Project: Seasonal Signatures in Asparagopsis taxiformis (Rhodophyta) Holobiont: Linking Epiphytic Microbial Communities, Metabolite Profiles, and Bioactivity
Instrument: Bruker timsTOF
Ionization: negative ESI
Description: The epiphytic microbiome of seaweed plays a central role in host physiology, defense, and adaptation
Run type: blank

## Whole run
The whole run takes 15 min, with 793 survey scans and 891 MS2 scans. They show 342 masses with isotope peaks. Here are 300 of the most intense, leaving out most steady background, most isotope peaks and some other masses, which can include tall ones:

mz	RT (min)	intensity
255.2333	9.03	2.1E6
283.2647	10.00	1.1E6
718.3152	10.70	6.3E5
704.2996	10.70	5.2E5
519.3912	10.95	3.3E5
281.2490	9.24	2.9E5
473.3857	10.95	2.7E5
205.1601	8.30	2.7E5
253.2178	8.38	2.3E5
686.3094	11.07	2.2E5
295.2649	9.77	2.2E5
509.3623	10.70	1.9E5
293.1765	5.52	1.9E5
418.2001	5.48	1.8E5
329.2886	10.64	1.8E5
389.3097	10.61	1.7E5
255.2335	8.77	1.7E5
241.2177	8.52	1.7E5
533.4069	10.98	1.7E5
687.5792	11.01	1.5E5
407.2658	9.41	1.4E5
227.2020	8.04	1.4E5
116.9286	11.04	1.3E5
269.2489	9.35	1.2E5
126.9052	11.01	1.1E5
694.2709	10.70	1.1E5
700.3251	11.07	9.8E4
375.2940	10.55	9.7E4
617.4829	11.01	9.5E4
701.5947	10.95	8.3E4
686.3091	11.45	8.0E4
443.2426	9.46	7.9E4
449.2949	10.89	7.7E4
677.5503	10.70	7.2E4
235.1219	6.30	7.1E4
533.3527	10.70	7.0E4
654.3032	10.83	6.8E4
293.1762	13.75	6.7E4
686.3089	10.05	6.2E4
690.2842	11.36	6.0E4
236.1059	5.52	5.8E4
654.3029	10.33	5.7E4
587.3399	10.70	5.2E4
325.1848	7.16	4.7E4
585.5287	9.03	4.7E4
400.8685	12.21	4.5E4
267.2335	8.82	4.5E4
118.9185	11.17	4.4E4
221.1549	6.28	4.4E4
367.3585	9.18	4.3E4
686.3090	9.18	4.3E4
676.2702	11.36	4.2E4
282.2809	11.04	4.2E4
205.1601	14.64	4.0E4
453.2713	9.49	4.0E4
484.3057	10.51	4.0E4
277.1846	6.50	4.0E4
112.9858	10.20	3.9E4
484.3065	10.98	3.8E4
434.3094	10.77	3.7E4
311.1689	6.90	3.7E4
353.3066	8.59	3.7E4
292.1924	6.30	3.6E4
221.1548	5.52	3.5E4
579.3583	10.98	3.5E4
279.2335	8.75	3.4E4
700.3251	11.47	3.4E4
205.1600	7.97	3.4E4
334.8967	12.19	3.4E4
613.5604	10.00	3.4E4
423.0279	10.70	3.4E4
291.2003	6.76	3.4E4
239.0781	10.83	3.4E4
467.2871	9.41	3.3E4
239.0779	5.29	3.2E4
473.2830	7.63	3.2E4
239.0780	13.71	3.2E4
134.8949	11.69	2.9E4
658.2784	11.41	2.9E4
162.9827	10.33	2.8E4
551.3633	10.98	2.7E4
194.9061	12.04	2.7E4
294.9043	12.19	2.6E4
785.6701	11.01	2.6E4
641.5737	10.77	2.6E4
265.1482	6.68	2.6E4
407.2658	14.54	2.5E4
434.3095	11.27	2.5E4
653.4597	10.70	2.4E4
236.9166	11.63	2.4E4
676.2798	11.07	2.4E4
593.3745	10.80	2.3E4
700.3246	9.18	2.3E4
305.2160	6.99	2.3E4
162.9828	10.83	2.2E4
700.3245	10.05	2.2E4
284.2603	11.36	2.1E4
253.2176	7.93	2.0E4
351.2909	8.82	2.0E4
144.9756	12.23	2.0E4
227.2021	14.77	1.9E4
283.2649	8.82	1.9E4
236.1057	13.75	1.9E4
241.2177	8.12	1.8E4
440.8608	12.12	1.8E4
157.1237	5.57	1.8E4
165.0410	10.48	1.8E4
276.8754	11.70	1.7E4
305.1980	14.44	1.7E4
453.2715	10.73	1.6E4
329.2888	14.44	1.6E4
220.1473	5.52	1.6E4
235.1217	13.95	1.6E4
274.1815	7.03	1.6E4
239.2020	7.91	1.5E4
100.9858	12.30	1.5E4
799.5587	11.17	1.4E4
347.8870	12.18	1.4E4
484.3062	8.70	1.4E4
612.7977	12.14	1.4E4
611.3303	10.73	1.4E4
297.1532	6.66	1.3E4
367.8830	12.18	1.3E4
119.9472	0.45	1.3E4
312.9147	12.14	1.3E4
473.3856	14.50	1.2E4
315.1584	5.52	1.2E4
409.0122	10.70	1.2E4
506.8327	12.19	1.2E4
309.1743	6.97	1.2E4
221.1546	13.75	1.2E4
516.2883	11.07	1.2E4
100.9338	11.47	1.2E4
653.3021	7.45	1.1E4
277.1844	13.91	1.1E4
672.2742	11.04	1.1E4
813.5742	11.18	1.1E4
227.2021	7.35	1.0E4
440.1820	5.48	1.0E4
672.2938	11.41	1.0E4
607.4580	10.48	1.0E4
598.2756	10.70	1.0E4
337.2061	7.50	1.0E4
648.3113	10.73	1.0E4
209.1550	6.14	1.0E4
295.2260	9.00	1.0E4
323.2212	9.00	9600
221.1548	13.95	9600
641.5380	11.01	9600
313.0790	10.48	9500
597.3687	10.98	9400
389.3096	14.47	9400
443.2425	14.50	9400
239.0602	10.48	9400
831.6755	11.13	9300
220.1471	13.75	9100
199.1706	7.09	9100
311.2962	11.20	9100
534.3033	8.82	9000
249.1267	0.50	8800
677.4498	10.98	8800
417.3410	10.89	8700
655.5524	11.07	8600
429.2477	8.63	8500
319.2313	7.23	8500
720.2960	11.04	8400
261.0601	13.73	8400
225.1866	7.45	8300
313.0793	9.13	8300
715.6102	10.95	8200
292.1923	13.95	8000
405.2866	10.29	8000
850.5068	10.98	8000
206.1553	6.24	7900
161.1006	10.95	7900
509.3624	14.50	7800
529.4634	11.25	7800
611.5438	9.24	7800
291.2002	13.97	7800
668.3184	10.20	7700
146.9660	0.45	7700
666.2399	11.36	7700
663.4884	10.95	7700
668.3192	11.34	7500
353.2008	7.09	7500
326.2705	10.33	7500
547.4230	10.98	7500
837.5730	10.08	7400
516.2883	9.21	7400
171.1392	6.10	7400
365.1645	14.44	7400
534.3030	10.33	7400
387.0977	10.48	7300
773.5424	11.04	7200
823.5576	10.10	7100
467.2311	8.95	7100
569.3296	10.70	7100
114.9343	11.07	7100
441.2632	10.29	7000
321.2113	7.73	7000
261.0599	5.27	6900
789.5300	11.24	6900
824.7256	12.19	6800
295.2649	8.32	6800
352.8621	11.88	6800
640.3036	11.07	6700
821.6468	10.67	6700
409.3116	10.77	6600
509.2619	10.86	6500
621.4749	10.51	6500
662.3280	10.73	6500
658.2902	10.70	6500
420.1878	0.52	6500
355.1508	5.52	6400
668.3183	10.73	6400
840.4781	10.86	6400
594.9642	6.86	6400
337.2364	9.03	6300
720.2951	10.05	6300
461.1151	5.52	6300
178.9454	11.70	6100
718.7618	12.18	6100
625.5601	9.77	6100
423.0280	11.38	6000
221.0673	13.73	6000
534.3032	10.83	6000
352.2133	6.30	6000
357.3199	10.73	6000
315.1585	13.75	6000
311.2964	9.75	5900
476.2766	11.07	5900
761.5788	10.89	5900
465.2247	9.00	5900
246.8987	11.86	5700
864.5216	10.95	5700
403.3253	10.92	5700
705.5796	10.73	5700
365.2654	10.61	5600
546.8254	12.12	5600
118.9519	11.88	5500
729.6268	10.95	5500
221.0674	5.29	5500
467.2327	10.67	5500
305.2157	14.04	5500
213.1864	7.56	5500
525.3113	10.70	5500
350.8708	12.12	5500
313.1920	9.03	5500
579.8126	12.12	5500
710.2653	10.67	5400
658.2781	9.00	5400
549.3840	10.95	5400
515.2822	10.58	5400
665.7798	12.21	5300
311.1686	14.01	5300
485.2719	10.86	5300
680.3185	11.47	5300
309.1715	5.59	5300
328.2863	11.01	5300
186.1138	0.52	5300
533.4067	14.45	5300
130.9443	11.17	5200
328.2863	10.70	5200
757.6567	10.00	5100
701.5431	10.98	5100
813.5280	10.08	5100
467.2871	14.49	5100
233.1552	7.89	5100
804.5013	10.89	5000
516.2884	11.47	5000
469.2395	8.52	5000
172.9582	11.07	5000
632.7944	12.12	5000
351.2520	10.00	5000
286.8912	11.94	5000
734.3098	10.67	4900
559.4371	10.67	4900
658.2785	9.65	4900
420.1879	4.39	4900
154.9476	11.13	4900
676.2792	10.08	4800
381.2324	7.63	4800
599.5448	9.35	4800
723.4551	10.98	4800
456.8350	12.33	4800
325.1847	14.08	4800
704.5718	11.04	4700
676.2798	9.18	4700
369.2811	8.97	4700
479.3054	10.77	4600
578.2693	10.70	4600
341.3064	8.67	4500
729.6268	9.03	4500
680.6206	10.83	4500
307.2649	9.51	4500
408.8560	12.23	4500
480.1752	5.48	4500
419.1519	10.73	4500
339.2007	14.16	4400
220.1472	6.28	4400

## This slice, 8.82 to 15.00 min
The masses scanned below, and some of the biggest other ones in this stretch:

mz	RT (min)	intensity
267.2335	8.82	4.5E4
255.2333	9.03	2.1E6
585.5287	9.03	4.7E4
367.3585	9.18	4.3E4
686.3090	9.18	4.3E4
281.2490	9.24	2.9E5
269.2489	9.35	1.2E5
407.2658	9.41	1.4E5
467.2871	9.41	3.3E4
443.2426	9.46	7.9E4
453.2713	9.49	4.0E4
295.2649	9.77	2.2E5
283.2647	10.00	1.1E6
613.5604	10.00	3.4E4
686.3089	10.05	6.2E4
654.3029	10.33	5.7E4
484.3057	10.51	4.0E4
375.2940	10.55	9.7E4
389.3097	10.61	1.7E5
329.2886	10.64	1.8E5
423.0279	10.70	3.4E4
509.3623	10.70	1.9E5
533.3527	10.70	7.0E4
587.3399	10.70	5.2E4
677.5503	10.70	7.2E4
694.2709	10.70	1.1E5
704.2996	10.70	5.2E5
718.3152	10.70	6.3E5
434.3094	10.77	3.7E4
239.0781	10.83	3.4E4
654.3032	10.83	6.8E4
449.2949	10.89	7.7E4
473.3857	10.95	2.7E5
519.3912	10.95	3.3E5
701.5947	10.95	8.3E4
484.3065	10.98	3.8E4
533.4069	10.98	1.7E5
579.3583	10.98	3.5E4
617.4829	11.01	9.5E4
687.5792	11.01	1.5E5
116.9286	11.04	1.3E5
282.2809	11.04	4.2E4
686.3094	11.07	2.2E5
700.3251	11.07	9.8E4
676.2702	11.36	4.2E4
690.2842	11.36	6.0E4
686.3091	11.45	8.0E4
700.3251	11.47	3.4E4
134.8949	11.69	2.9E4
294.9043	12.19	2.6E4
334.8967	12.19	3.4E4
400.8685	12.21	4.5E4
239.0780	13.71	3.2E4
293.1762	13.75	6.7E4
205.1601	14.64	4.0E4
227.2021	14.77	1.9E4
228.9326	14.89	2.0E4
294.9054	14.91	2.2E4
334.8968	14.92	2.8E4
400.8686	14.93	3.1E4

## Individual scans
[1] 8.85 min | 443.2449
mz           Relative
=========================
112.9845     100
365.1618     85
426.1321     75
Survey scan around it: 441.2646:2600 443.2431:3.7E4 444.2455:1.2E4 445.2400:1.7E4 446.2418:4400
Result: Ion formula C26H35O6-; adduct and structure open. A better scan would help confirm this. Some main peaks are unassigned, so the spectrum may be mixed.

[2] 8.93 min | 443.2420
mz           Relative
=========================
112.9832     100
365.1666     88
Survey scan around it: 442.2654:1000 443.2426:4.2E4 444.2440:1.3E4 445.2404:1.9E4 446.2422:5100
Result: Ion formula probably C20H40ClO8-. This ion alone may not settle the call. Some main peaks are unassigned, so the spectrum may be mixed.

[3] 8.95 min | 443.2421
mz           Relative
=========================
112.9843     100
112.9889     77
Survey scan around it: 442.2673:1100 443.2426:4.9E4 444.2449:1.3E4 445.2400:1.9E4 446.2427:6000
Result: Ion formula probably C20H40ClO8-. This ion alone may not settle the call. Some main peaks are unassigned, so the spectrum may be mixed.

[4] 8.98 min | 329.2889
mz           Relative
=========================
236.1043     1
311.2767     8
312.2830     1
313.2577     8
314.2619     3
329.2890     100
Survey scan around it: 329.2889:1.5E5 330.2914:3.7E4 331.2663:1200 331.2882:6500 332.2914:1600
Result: Ion formula probably C20H41OS-. A better scan would help confirm this. Estimated probability 0.79.
Peak formulas, by exact mass:
311.2767 C20H39S- (H2O lost)
313.2577 C19H37OS- (CH4 lost)
329.2890 C20H41OS- precursor

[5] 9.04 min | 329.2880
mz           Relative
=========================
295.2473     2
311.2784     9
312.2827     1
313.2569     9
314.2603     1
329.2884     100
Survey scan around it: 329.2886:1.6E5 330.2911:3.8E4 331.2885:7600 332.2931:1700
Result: Ion formula probably C20H41OS-. A better scan would help confirm this. Estimated probability 0.70.
Peak formulas, by exact mass:
295.2473 C19H35S-
311.2784 C20H39S- (H2O lost)
313.2569 C19H37OS- (CH4 lost)
329.2884 C20H41OS- precursor

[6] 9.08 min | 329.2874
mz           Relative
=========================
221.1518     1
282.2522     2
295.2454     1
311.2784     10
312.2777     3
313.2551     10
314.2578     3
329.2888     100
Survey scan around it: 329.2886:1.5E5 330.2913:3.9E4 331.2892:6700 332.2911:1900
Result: Ion formula probably C20H41OS-. A better scan would help confirm this.

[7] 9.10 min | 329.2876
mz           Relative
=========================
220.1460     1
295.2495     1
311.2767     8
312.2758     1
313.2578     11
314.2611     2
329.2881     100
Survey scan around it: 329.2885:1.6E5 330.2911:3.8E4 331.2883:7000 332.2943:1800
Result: Ion formula probably C20H41OS-. A better scan would help confirm this. Estimated probability 0.70.
Peak formulas, by exact mass:
311.2767 C20H39S- (H2O lost)
313.2578 C19H37OS- (CH4 lost)
329.2881 C20H41OS- precursor

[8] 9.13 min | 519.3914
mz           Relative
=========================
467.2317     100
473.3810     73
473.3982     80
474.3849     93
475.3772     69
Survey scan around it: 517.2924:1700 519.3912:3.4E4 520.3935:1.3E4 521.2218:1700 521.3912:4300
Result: Ion formula probably C28H55O8-. A better scan would help confirm this. Some main peaks are unassigned, so the spectrum may be mixed.

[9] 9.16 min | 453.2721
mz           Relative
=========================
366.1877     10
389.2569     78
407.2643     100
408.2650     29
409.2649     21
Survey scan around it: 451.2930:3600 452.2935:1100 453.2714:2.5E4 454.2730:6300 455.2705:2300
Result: This mass peaks at the same time as that of scan 2, and together they fit one molecule, C20H40O8, as [M+Cl]- there and [M+HCOO]- here. So this ion is probably C21H41O10-.

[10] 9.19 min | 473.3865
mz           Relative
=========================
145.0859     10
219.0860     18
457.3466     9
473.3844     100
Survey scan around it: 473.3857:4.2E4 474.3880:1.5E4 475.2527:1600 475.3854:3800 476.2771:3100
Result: Ion formula probably C27H53O6-. This ion alone may not settle the call.

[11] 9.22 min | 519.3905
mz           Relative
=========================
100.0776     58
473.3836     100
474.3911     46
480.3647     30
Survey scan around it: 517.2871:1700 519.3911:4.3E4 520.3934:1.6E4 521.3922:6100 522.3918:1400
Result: Ion formula C28H55O8-; adduct and structure open. A better scan would help confirm this. Estimated probability 0.95.
Peak formulas, by exact mass:
473.3836 C27H53O6- (CH2O2 lost)

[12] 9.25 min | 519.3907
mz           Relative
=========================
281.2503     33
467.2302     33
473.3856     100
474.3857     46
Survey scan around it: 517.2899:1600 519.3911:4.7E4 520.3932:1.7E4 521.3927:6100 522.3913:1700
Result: Ion formula C28H55O8-; adduct and structure open. A better scan would help confirm this.

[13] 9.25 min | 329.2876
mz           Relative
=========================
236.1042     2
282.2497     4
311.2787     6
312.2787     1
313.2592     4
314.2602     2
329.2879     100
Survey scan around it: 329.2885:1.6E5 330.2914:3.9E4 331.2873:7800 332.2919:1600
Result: Ion formula probably C20H41OS-. A better scan would help confirm this.

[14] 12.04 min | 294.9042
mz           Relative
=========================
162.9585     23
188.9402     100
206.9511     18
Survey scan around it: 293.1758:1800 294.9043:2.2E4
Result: Likely inorganic or metal-containing ion. Estimated probability 0.80.

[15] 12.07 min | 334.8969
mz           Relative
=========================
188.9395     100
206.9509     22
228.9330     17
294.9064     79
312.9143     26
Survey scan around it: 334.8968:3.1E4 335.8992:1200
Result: Likely inorganic or metal-containing ion. Estimated probability 0.80.

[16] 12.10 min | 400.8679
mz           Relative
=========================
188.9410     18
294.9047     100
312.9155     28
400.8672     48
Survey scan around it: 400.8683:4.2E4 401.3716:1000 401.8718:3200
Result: Likely inorganic or metal-containing ion. Estimated probability 0.80.

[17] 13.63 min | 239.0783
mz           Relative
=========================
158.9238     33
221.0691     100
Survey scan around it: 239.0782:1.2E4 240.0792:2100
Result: Ion formula C8H15O8-; adduct and structure open. A better scan would help confirm this.

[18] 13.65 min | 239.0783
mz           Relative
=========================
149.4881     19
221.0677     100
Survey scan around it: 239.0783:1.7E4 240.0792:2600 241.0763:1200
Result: Likely formula C8H16O8 ([M-H]-, ion C8H15O8-). A better scan would help confirm this. Estimated probability 0.77.
Candidates for C8H16O8 [M-H]-, with the chance of each:
5% 3,4,5,6,7,8-hexahydroxyoctanoic acid, O=C(O)CC(O)C(O)C(O)C(O)C(O)CO
5% cyclooctane-1,2,3,4,5,6,7,8-octol, OC1C(O)C(O)C(O)C(O)C(O)C(O)C1O
3% 2,4,5,6,7,8-hexahydroxyoctanoic acid, O=C(O)C(O)CC(O)C(O)C(O)C(O)CO (in silico)
87% other
Peak formulas, by exact mass:
221.0677 C8H13O7- (H2O lost)

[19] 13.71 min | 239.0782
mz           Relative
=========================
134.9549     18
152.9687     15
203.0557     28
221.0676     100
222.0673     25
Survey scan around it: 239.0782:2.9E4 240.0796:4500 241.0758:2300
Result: Likely formula C8H16O8 ([M-H]-, ion C8H15O8-). A better scan would help confirm this. Estimated probability 0.78.
Peak formulas, by exact mass:
203.0557 C8H11O6- (2 H2O lost)
221.0676 C8H13O7- (H2O lost)

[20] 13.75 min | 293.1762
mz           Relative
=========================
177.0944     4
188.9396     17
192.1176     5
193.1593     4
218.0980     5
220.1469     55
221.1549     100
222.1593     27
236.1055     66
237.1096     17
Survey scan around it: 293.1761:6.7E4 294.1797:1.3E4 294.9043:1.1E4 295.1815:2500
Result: Tentatively CC(C)(C)C1=CC(O)(CCC(=O)O)C=C(C(C)(C)C)C1=O or a related isomer (C17H26O4, [M-H]-). Estimated probability 0.50.
Candidates for C17H26O4 [M-H]-, with the chance of each:
33% CC(C)(C)C1=CC(O)(CCC(=O)O)C=C(C(C)(C)C)C1=O
10% 2-(3,5-ditert-butyl-4-hydroxyphenoxy)propanoic acid, CC(Oc1cc(C(C)(C)C)c(O)c(C(C)(C)C)c1)C(=O)O
57% other
Peak formulas, by exact mass:
220.1469 C14H20O2-•
221.1549 C14H21O2- (C3H4O2 lost)
236.1055 C13H16O4-•

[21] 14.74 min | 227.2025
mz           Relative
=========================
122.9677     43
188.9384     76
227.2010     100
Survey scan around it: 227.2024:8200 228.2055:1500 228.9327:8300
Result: Ion formula probably C14H27O2-. Some main peaks are unassigned, so the spectrum may be mixed.

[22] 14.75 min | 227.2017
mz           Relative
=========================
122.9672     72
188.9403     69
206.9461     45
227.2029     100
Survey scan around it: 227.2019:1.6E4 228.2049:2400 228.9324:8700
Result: Ion formula C14H27O2-; adduct and structure open. Some main peaks are unassigned, so the spectrum may be mixed.

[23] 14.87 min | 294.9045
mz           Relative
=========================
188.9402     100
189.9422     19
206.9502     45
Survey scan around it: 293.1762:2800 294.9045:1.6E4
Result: Likely inorganic or metal-containing ion. A better scan would help confirm this. Estimated probability 0.78.

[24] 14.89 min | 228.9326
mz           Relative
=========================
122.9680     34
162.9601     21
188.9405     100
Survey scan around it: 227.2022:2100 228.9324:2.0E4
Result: Likely inorganic or metal-containing ion. Estimated probability 0.80.

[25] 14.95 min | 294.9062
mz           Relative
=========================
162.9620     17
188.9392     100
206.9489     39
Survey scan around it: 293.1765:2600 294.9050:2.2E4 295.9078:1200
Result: Likely inorganic or metal-containing ion. Estimated probability 0.80.

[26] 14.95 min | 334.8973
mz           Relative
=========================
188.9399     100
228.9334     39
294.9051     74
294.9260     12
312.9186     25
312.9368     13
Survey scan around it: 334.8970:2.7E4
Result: Likely inorganic or metal-containing ion. Estimated probability 0.80.

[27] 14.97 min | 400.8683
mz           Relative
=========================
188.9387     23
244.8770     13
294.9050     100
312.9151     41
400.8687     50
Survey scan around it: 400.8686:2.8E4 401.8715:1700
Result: Likely inorganic or metal-containing ion. Estimated probability 0.80.

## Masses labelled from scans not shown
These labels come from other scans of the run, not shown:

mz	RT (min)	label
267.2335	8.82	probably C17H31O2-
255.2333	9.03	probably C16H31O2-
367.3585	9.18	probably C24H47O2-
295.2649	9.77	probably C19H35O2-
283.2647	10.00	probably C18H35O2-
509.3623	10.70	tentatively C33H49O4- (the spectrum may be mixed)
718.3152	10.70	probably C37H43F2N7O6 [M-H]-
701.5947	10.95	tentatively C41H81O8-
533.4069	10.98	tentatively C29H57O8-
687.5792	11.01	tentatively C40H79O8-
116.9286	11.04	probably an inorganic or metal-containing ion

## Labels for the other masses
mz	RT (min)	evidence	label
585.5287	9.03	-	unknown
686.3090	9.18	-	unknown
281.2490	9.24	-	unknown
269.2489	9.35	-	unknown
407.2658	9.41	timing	probably [M-H]- of the molecule that gives 453.2713 (tentatively C20H40O8)
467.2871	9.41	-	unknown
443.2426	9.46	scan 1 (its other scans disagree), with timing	probably C26H35O6- (the spectrum may be mixed), though it may just be [M+Cl]- of the molecule that gives 453.2713 (tentatively C20H40O8)
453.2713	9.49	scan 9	tentatively C21H41O10-, which with 407.2658 fits [M+HCOO]- of C20H40O8
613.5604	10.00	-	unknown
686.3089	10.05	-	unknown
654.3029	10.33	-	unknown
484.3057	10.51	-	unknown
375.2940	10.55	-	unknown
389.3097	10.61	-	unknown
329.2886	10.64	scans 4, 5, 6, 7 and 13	tentatively C20H41OS-
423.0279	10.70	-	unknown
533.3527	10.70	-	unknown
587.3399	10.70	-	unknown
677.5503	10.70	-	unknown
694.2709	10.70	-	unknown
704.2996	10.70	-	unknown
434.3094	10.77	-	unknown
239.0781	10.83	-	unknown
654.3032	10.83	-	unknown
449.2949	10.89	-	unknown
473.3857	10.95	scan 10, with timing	probably [M-H]- of the molecule that gives 533.4069 (tentatively C27H54O6)
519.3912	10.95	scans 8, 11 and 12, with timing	probably [M+HCOO]- of the molecule that gives 533.4069 (tentatively C27H54O6)
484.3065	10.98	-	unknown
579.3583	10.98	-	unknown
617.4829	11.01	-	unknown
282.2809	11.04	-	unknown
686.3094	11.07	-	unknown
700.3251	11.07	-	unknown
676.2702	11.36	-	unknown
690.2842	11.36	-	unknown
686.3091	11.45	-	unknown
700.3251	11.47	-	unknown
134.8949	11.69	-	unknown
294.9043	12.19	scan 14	probably an inorganic or metal-containing ion
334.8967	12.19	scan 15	probably an inorganic or metal-containing ion
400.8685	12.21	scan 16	probably an inorganic or metal-containing ion
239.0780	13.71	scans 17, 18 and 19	probably C8H16O8 [M-H]-
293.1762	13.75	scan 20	tentatively CC(C)(C)C1=CC(O)(CCC(=O)O)C=C(C(C)(C)C)C1=O or an isomer, C17H26O4 [M-H]-, usually a lab contaminant
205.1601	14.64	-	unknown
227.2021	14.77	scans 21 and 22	tentatively C14H27O2- (the spectrum may be mixed)
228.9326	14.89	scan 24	probably an inorganic or metal-containing ion
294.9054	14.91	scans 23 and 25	probably an inorganic or metal-containing ion
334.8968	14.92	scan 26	probably an inorganic or metal-containing ion
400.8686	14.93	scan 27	probably an inorganic or metal-containing ion

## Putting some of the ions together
- At 9.49 min, 2 masses probably come from one molecule, C20H40O8: 453.2713 [M+HCOO]- and 407.2658 [M-H]-.
- At 10.98 min, 3 masses probably come from one molecule, C27H54O6: 533.4069 [M+CH3COO]-, 473.3857 [M-H]- and 519.3912 [M+HCOO]-.